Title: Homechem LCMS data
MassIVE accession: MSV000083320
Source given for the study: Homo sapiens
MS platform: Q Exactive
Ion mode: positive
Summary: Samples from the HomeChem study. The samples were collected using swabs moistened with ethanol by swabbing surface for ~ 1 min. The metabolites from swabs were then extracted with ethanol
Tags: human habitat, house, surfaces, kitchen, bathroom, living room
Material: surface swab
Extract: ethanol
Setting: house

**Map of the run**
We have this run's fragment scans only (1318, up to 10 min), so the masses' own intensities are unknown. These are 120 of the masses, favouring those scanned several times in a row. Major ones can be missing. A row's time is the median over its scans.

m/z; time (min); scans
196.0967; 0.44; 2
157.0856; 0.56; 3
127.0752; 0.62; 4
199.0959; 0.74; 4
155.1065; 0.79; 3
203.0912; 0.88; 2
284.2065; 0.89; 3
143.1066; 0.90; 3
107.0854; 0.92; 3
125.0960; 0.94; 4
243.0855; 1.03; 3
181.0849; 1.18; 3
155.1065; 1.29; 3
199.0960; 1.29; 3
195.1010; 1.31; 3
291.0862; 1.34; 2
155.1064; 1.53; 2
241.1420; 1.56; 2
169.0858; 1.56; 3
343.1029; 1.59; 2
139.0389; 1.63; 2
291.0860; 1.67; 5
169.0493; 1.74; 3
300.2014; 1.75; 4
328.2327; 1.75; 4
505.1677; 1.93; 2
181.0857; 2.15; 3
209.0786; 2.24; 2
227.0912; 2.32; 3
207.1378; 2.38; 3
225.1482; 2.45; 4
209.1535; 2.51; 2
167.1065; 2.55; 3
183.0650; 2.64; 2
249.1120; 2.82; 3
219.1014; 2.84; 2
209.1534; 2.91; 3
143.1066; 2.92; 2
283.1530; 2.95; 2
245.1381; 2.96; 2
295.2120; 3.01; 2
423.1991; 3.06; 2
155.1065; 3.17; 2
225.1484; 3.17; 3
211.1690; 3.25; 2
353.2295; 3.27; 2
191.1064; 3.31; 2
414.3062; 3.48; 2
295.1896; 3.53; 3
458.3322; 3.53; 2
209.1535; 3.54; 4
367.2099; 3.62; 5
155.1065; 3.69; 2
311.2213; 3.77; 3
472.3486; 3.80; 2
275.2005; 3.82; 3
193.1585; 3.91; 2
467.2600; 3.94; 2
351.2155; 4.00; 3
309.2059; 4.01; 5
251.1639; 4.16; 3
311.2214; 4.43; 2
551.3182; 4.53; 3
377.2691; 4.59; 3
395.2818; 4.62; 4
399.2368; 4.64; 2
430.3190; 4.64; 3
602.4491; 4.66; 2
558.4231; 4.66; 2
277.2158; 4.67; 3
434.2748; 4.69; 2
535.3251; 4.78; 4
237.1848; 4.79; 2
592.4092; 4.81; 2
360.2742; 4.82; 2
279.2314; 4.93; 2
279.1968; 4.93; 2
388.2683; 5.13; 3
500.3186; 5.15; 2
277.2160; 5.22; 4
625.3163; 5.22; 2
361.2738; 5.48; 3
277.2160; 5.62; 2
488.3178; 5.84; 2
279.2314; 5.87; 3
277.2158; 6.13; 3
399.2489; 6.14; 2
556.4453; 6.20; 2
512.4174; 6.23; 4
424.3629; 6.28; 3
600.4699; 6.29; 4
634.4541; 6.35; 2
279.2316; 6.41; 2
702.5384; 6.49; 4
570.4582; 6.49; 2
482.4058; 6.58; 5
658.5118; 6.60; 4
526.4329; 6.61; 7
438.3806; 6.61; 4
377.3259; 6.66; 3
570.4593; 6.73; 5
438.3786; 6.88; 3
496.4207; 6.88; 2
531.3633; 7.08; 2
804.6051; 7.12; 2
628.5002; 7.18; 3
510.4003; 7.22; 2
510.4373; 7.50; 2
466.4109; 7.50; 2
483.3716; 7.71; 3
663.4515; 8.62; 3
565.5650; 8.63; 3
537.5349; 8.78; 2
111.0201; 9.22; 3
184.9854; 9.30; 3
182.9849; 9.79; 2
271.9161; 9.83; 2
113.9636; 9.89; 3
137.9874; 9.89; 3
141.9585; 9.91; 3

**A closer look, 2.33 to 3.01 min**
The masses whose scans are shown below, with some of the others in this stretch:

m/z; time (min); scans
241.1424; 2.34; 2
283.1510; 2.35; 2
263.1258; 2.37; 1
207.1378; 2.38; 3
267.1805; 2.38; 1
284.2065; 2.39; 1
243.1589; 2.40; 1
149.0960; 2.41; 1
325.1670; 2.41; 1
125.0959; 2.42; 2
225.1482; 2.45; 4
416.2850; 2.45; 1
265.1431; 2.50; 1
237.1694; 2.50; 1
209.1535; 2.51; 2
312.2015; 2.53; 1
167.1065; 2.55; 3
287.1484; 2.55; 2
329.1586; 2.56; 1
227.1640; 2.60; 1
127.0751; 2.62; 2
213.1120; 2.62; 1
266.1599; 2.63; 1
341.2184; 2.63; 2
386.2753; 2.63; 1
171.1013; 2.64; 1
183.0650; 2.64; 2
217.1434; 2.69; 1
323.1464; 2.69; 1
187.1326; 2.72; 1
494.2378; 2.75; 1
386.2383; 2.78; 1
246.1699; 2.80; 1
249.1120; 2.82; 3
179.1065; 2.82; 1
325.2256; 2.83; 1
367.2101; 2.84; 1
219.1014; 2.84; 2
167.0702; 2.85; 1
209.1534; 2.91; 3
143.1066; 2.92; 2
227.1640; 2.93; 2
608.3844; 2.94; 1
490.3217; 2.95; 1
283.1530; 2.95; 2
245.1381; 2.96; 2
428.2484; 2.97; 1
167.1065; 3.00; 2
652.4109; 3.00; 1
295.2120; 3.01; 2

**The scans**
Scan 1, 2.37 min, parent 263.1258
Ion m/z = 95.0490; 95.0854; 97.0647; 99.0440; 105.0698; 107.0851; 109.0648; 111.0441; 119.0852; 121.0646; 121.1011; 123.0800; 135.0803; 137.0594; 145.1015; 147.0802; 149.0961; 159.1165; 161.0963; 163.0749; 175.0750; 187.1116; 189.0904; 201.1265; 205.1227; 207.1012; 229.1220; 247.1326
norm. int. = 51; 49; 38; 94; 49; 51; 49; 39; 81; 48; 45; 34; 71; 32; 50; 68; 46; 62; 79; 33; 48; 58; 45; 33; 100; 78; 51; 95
Best ion formula, uncertain: C13H20NaO4+. This ion alone may not settle the call.
Peaks: 95.0490 = C6H7O+; 95.0854 = C7H11+; 97.0647 = C6H9O+; 99.0440 = C5H7O2+; 105.0698 = C8H9+; 107.0851 = C8H11+; 109.0648 = C7H9O+; 111.0441 = C6H7O2+; 119.0852 = C9H11+; 121.0646 = C8H9O+; 121.1011 = C9H13+; 123.0800 = C8H11O+; 135.0803 = C9H11O+; 137.0594 = C8H9O2+; 145.1015 = C11H13+; 147.0802 = C10H11O+; 149.0961 = C10H13O+; 159.1165 = C12H15+; 161.0963 = C11H13O+; 163.0749 = C10H11O2+; 175.0750 = C11H11O2+; 187.1116 = C13H15O+; 189.0904 = C12H13O2+; 205.1227 = C13H17O2+; 207.1012 = C12H15O3+

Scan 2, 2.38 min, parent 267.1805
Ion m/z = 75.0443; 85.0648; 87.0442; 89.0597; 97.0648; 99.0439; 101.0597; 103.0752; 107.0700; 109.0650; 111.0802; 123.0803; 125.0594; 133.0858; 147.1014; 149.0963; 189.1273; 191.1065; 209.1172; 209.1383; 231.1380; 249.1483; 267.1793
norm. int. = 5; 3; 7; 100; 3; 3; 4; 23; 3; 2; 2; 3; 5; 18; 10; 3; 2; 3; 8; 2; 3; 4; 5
Ion C12H27O6+, likely [M+H]+ of C12H26O6; structure open.
Peaks: 75.0443 = C3H7O2+; 87.0442 = C4H7O2+; 89.0597 = C4H9O2+; 103.0752 = C5H11O2+; 125.0594 = C7H9O2+; 133.0858 = C6H13O3+; 147.1014 = C7H15O3+; 267.1793 = C12H27O6+ (precursor)

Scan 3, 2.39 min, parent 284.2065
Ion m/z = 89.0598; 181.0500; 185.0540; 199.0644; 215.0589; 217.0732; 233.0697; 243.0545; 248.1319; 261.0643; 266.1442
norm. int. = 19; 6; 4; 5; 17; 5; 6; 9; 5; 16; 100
Best ion formula, uncertain: C12H30NO6+. This ion alone may not settle the call.

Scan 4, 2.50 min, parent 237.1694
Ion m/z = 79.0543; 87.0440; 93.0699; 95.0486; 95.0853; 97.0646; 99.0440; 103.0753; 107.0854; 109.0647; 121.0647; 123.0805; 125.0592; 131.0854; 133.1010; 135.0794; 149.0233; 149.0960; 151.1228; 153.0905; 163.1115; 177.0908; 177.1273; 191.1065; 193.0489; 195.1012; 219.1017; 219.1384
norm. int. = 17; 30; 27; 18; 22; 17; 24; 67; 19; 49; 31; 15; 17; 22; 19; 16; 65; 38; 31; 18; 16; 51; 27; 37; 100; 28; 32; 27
Ion C11H25O5+, likely [M+H]+ of C11H24O5; structure open. A better scan would help confirm this.
Peaks: 79.0543 = C6H7+; 87.0440 = C4H7O2+; 93.0699 = C7H9+; 95.0486 = C6H7O+; 95.0853 = C7H11+; 97.0646 = C6H9O+; 99.0440 = C5H7O2+; 103.0753 = C5H11O2+; 107.0854 = C8H11+; 109.0647 = C7H9O+; 121.0647 = C8H9O+; 123.0805 = C8H11O+; 125.0592 = C7H9O2+; 133.1010 = C10H13+; 135.0794 = C9H11O+; 149.0960 = C10H13O+; 153.0905 = C9H13O2+

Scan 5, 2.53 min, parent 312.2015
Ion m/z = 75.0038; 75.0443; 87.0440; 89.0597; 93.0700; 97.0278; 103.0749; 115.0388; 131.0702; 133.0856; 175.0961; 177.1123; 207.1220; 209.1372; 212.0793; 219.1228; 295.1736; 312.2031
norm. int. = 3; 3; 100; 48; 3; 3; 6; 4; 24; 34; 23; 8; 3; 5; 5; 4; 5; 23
Ion C13H30NO7+, likely [M+NH4]+ of C13H26O7; structure open.
Peaks: 87.0440 = C4H7O2+; 89.0597 = C4H9O2+; 103.0749 = C5H11O2+; 131.0702 = C6H11O3+; 133.0856 = C6H13O3+; 177.1123 = C8H17O4+; 209.1372 = C9H21O5+; 219.1228 = C10H19O5+; 295.1736 = C13H27O7+; 312.2031 = C13H30NO7+ (precursor)
Structure candidates for C13H26O7 [M+NH4]+, most likely first: COCCOCCOCCOCCOCCC(=O)OC, p=0.29; OCCOCCOCCOCCOCCOCC1CO1, p=0.04; COCCOCCOCCOCCOCCOCC=O, p=0.04; not listed, p=0.63

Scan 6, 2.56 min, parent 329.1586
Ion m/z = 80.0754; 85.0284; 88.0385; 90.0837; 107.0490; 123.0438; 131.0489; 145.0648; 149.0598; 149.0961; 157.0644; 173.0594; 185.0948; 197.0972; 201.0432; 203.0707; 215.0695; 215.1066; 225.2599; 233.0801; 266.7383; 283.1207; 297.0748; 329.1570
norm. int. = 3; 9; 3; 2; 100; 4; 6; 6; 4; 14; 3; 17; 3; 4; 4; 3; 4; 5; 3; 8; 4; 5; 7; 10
Tentatively Rhododendrin, CC(CCc1ccc(O)cc1)OC1OC(CO)C(O)C(O)C1O or a related isomer (C16H24O7, [M+H]+).
Peaks: 85.0284 = C4H5O2+; 107.0490 = C7H7O+; 123.0438 = C7H7O2+; 131.0489 = C9H7O+; 145.0648 = C10H9O+; 149.0961 = C10H13O+; 173.0594 = C11H9O2+; 215.0695 = C13H11O3+; 215.1066 = C14H15O2+; 233.0801 = C13H13O4+; 329.1570 = C16H25O7+ (precursor)
Structure candidates for C16H24O7 [M+H]+, most likely first: Rhododendrin, CC(CCc1ccc(O)cc1)OC1OC(CO)C(O)C(O)C1O, p=0.37; CC(O)CCc1ccc(OC2OC(CO)C(O)C(O)C2O)cc1, p=0.10; CC(CCc1ccc(O)cc1)OC1C(O)OC(CO)C(O)C1O, p=0.03; not listed, p=0.50

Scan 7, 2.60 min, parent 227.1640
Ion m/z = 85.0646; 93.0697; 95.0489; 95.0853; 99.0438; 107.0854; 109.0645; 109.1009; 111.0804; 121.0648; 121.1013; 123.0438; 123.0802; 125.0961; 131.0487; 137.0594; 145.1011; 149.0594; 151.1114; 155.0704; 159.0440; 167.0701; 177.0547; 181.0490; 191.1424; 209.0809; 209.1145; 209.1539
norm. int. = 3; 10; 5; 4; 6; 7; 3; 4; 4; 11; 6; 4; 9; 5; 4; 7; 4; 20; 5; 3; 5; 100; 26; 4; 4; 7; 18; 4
Composition C13H23O3+; not identified further. A better scan would help confirm this. Some main peaks are unassigned, so the spectrum may be mixed.

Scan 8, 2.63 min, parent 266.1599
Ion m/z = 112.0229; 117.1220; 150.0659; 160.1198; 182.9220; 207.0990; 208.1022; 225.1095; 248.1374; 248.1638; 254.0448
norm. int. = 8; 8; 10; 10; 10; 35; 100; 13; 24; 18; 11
Best ion formula, uncertain: C11H24NO6+. This ion alone may not settle the call.

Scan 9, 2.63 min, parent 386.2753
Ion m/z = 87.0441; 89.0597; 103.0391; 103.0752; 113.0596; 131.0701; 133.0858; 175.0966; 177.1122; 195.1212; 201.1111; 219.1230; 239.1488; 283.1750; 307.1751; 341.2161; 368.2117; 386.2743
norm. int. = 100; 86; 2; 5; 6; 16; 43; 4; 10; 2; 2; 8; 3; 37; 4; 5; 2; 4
Best ion formula, uncertain: C17H40NO8+.
Peaks: 87.0441 = C4H7O2+; 89.0597 = C4H9O2+; 103.0752 = C5H11O2+; 113.0596 = C6H9O2+; 131.0701 = C6H11O3+; 133.0858 = C6H13O3+; 175.0966 = C8H15O4+; 177.1122 = C8H17O4+; 283.1750 = C12H27O7+; 341.2161 = C15H33O8+; 386.2743 = C17H40NO8+ (precursor)

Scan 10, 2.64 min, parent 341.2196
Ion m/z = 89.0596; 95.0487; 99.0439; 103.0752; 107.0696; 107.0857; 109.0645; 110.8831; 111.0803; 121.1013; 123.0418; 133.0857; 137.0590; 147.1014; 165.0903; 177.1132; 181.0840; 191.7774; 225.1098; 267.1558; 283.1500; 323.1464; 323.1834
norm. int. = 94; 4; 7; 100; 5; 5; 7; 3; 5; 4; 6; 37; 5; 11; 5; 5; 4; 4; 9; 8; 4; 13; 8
Low-mass fragments fit 147.1014 C7H15O3+, 133.0857 C6H13O3+, 109.0645 C7H9O+, 107.0857 C8H11+, 103.0752 C5H11O2+, 99.0439 C5H7O2+, 89.0596 C4H9O2+. Often a marker: 133.0857 (polyethylene glycol unit), 89.0596 (polyethylene glycol unit); isomers are possible. No formula scored well. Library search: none.

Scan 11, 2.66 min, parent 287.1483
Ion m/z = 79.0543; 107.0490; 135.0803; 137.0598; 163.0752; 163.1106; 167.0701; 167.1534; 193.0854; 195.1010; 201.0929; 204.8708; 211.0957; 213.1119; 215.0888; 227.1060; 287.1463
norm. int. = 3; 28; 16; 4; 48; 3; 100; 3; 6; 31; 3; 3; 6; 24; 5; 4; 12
Tentatively COc1cc(CCCO)cc(OC)c1OC(CO)CO (C14H22O6, [M+H]+).
Peaks: 107.0490 = C7H7O+; 135.0803 = C9H11O+; 167.0701 = C9H11O3+; 193.0854 = C11H13O3+; 195.1010 = C11H15O3+; 211.0957 = C11H15O4+; 213.1119 = C11H17O4+; 287.1463 = C14H23O6+ (precursor)
Structure candidates for C14H22O6 [M+H]+, most likely first: COc1cc(CCCO)cc(OC)c1OC(CO)CO, p=0.67; not listed, p=0.33

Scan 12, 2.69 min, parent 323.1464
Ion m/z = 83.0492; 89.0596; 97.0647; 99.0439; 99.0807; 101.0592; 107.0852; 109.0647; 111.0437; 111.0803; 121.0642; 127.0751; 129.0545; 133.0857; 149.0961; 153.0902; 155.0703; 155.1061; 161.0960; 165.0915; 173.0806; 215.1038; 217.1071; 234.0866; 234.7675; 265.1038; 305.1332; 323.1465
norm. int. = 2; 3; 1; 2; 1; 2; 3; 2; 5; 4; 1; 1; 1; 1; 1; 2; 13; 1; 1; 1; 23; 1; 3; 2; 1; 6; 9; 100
Ion C15H24NaO6+, likely [M+Na]+ of C15H24O6; structure open.
Peaks: 83.0492 = C5H7O+; 89.0596 = C4H9O2+; 97.0647 = C6H9O+; 99.0439 = C5H7O2+; 99.0807 = C6H11O+; 101.0592 = C5H9O2+; 107.0852 = C8H11+; 109.0647 = C7H9O+; 111.0437 = C6H7O2+; 111.0803 = C7H11O+; 121.0642 = C8H9O+; 127.0751 = C7H11O2+; 129.0545 = C6H9O3+; 133.0857 = C6H13O3+; 149.0961 = C10H13O+; 153.0902 = C9H13O2+; 155.0703 = C8H11O3+; 155.1061 = C9H15O2+; 161.0960 = C11H13O+; 165.0915 = C10H13O2+; 173.0806 = C8H13O4+; 215.1038 = C12H16NaO2+; 217.1071 = C10H17O5+; 265.1038 = C12H18NaO5+; 323.1465 = C15H24NaO6+ (precursor)

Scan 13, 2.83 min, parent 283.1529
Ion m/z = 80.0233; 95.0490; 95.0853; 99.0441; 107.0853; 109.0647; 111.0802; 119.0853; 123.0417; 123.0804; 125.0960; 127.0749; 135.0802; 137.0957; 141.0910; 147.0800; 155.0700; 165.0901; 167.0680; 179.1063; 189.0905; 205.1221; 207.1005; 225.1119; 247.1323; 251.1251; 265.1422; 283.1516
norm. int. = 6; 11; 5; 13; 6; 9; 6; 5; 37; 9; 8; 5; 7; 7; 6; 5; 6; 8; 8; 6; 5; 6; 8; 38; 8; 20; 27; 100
Precursor loses H2O to 265.1422, 2 H2O to 247.1323, C6H10O4 to 137.0957. Low-mass fragments fit 155.0700 C8H11O3+, 141.0910 C8H13O2+, 137.0957 C9H13O+, 135.0802 C9H11O+, 125.0960 C8H13O+, 123.0804 C8H11O+, 119.0853 C9H11+, 111.0802 C7H11O+, 109.0647 C7H9O+, 107.0853 C8H11+, 99.0441 C5H7O2+, 95.0853 C7H11+, 95.0490 C6H7O+. No formula scored well. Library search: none.

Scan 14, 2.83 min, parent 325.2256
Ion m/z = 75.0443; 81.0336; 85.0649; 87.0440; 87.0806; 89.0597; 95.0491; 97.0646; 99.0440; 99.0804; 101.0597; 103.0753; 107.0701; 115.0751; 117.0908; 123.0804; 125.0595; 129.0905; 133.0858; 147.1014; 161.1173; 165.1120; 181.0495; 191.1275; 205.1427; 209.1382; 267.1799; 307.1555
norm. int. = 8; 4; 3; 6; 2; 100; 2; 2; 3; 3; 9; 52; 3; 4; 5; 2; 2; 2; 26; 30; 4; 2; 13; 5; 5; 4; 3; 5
Low-mass fragments fit 147.1014 C7H15O3+, 133.0858 C6H13O3+, 103.0753 C5H11O2+, 101.0597 C5H9O2+, 89.0597 C4H9O2+, 87.0440 C4H7O2+, 75.0443 C3H7O2+. Often a marker: 133.0858 (polyethylene glycol unit), 89.0597 (polyethylene glycol unit); isomers are possible. No formula scored well. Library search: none.

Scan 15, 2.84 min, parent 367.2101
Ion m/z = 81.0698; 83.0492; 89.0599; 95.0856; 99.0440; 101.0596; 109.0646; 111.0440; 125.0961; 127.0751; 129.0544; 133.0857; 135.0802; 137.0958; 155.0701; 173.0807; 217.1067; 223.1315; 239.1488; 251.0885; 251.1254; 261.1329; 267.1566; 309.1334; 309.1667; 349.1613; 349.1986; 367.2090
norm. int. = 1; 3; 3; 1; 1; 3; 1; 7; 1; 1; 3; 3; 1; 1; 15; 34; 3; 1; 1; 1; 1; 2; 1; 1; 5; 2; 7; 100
Ion C18H32NaO6+, likely [M+Na]+ of C18H32O6; structure open. A better scan would help confirm this.
Peaks: 83.0492 = C5H7O+; 89.0599 = C4H9O2+; 99.0440 = C5H7O2+; 101.0596 = C5H9O2+; 109.0646 = C7H9O+; 111.0440 = C6H7O2+; 127.0751 = C7H11O2+; 129.0544 = C6H9O3+; 133.0857 = C6H13O3+; 155.0701 = C8H11O3+; 173.0807 = C8H13O4+; 217.1067 = C10H17O5+; 261.1329 = C12H21O6+; 309.1667 = C15H26NaO5+; 349.1986 = C18H30NaO5+; 367.2090 = C18H32NaO6+ (precursor)

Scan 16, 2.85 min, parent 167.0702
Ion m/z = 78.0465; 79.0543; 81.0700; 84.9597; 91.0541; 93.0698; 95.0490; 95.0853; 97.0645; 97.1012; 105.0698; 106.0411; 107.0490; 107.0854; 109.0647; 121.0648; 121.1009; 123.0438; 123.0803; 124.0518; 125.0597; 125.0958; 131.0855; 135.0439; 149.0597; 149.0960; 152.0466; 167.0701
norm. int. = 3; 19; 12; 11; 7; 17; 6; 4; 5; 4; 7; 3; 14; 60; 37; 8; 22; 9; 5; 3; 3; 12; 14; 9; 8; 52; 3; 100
Ion C9H11O3+, likely [M+H]+ of C9H10O3; structure open.
Peaks: 79.0543 = C6H7+; 81.0700 = C6H9+; 91.0541 = C7H7+; 93.0698 = C7H9+; 95.0490 = C6H7O+; 95.0853 = C7H11+; 97.0645 = C6H9O+; 105.0698 = C8H9+; 107.0490 = C7H7O+; 109.0647 = C7H9O+; 121.0648 = C8H9O+; 123.0438 = C7H7O2+; 123.0803 = C8H11O+; 125.0597 = C7H9O2+; 135.0439 = C8H7O2+; 149.0597 = C9H9O2+; 167.0701 = C9H11O3+ (precursor)

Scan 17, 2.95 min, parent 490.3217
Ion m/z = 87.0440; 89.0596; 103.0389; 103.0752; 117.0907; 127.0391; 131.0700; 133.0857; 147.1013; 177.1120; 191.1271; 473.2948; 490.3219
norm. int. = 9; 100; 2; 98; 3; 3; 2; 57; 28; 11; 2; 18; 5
Likely COCCOCCOCCOCCOCCOCCOCCOCCOCCOCCO (C21H44O11, [M+NH4]+).
Peaks: 87.0440 = C4H7O2+; 89.0596 = C4H9O2+; 103.0752 = C5H11O2+; 133.0857 = C6H13O3+; 147.1013 = C7H15O3+; 177.1120 = C8H17O4+; 473.2948 = C21H45O11+; 490.3219 = C21H48NO11+ (precursor)
Structure candidates for C21H44O11 [M+NH4]+, most likely first: COCCOCCOCCOCCOCCOCCOCCOCCOCCOCCO, p=0.75; not listed, p=0.25

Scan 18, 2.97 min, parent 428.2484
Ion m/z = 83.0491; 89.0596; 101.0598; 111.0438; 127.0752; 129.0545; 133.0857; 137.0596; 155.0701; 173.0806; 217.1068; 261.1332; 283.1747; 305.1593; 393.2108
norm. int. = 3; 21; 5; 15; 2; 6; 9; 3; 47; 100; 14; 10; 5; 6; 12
Tentatively O=C(O)CCCCC(=O)OCCOCCOCCOCCOCCOCCO or a related isomer (C18H34O10, [M+NH4]+).
Peaks: 89.0596 = C4H9O2+; 101.0598 = C5H9O2+; 111.0438 = C6H7O2+; 129.0545 = C6H9O3+; 133.0857 = C6H13O3+; 155.0701 = C8H11O3+; 173.0806 = C8H13O4+; 217.1068 = C10H17O5+; 283.1747 = C12H27O7+; 393.2108 = C18H33O9+
Structure candidates for C18H34O10 [M+NH4]+, most likely first: O=C(O)CCCCC(=O)OCCOCCOCCOCCOCCOCCO, p=0.38; not listed, p=0.62

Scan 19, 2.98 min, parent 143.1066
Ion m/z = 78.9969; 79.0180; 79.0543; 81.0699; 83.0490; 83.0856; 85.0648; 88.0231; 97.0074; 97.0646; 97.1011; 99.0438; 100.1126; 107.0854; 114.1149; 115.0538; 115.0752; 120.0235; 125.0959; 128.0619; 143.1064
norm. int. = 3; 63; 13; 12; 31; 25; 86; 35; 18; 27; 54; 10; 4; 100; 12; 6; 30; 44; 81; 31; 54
Ion C8H15O2+, likely [M+H]+ of C8H14O2; structure open.
Peaks: 79.0543 = C6H7+; 81.0699 = C6H9+; 83.0490 = C5H7O+; 83.0856 = C6H11+; 85.0648 = C5H9O+; 97.0646 = C6H9O+; 97.1011 = C7H13+; 99.0438 = C5H7O2+; 107.0854 = C8H11+; 115.0752 = C6H11O2+; 125.0959 = C8H13O+; 143.1064 = C8H15O2+ (precursor)
Structure candidates for C8H14O2 [M+H]+, most likely first: octane-2,7-dione, CC(=O)CCCCC(C)=O, p=0.08; 3-methylheptane-2,6-dione, CC(=O)CCC(C)C(C)=O, p=0.04; 2-methyl-6-oxoheptanal, CC(=O)CCCC(C)C=O, p=0.03; not listed, p=0.85

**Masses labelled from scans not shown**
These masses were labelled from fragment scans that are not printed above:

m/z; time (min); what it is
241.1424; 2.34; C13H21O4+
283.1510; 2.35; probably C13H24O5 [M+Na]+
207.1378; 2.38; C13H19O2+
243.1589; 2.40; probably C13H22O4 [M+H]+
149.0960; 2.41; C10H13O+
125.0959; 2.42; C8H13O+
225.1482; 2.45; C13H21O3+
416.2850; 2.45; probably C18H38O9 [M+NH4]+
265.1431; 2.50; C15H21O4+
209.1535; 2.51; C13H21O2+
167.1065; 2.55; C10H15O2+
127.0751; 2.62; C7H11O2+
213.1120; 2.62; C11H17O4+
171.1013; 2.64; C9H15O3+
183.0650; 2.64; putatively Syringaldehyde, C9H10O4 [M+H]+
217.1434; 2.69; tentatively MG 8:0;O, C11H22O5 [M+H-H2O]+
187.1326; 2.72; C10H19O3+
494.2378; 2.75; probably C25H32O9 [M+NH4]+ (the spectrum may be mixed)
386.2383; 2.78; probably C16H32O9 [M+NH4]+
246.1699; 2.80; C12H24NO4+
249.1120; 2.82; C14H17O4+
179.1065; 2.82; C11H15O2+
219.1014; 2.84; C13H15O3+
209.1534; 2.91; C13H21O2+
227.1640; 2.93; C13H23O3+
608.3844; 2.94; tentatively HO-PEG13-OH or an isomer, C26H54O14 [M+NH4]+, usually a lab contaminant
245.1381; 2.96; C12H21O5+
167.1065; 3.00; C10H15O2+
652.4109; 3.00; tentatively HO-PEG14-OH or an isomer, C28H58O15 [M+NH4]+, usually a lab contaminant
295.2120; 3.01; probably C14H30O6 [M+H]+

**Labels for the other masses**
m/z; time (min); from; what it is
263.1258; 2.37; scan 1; tentatively C13H20NaO4+
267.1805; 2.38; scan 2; probably C12H26O6 [M+H]+
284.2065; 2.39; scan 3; tentatively C12H30NO6+
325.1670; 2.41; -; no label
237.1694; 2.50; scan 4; probably C11H24O5 [M+H]+
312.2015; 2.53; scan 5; probably C13H26O7 [M+NH4]+
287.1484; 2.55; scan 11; tentatively COc1cc(CCCO)cc(OC)c1OC(CO)CO, C14H22O6 [M+H]+
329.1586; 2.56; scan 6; tentatively Rhododendrin or an isomer, C16H24O7 [M+H]+
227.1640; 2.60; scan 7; probably C13H23O3+ (the spectrum may be mixed)
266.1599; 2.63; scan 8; tentatively C11H24NO6+
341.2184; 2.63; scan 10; no label
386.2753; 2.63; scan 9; tentatively C17H40NO8+
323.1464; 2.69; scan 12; probably C15H24O6 [M+Na]+
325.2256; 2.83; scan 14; no label
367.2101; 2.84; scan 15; probably C18H32O6 [M+Na]+
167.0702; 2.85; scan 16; probably C9H10O3 [M+H]+
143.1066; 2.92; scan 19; probably C8H14O2 [M+H]+
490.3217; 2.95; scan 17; likely COCCOCCOCCOCCOCCOCCOCCOCCOCCOCCO, C21H44O11 [M+NH4]+, usually a lab contaminant
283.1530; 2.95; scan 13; no label
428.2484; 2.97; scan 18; tentatively O=C(O)CCCCC(=O)OCCOCCOCCOCCOCCOCCO or an isomer, C18H34O10 [M+NH4]+, usually a lab contaminant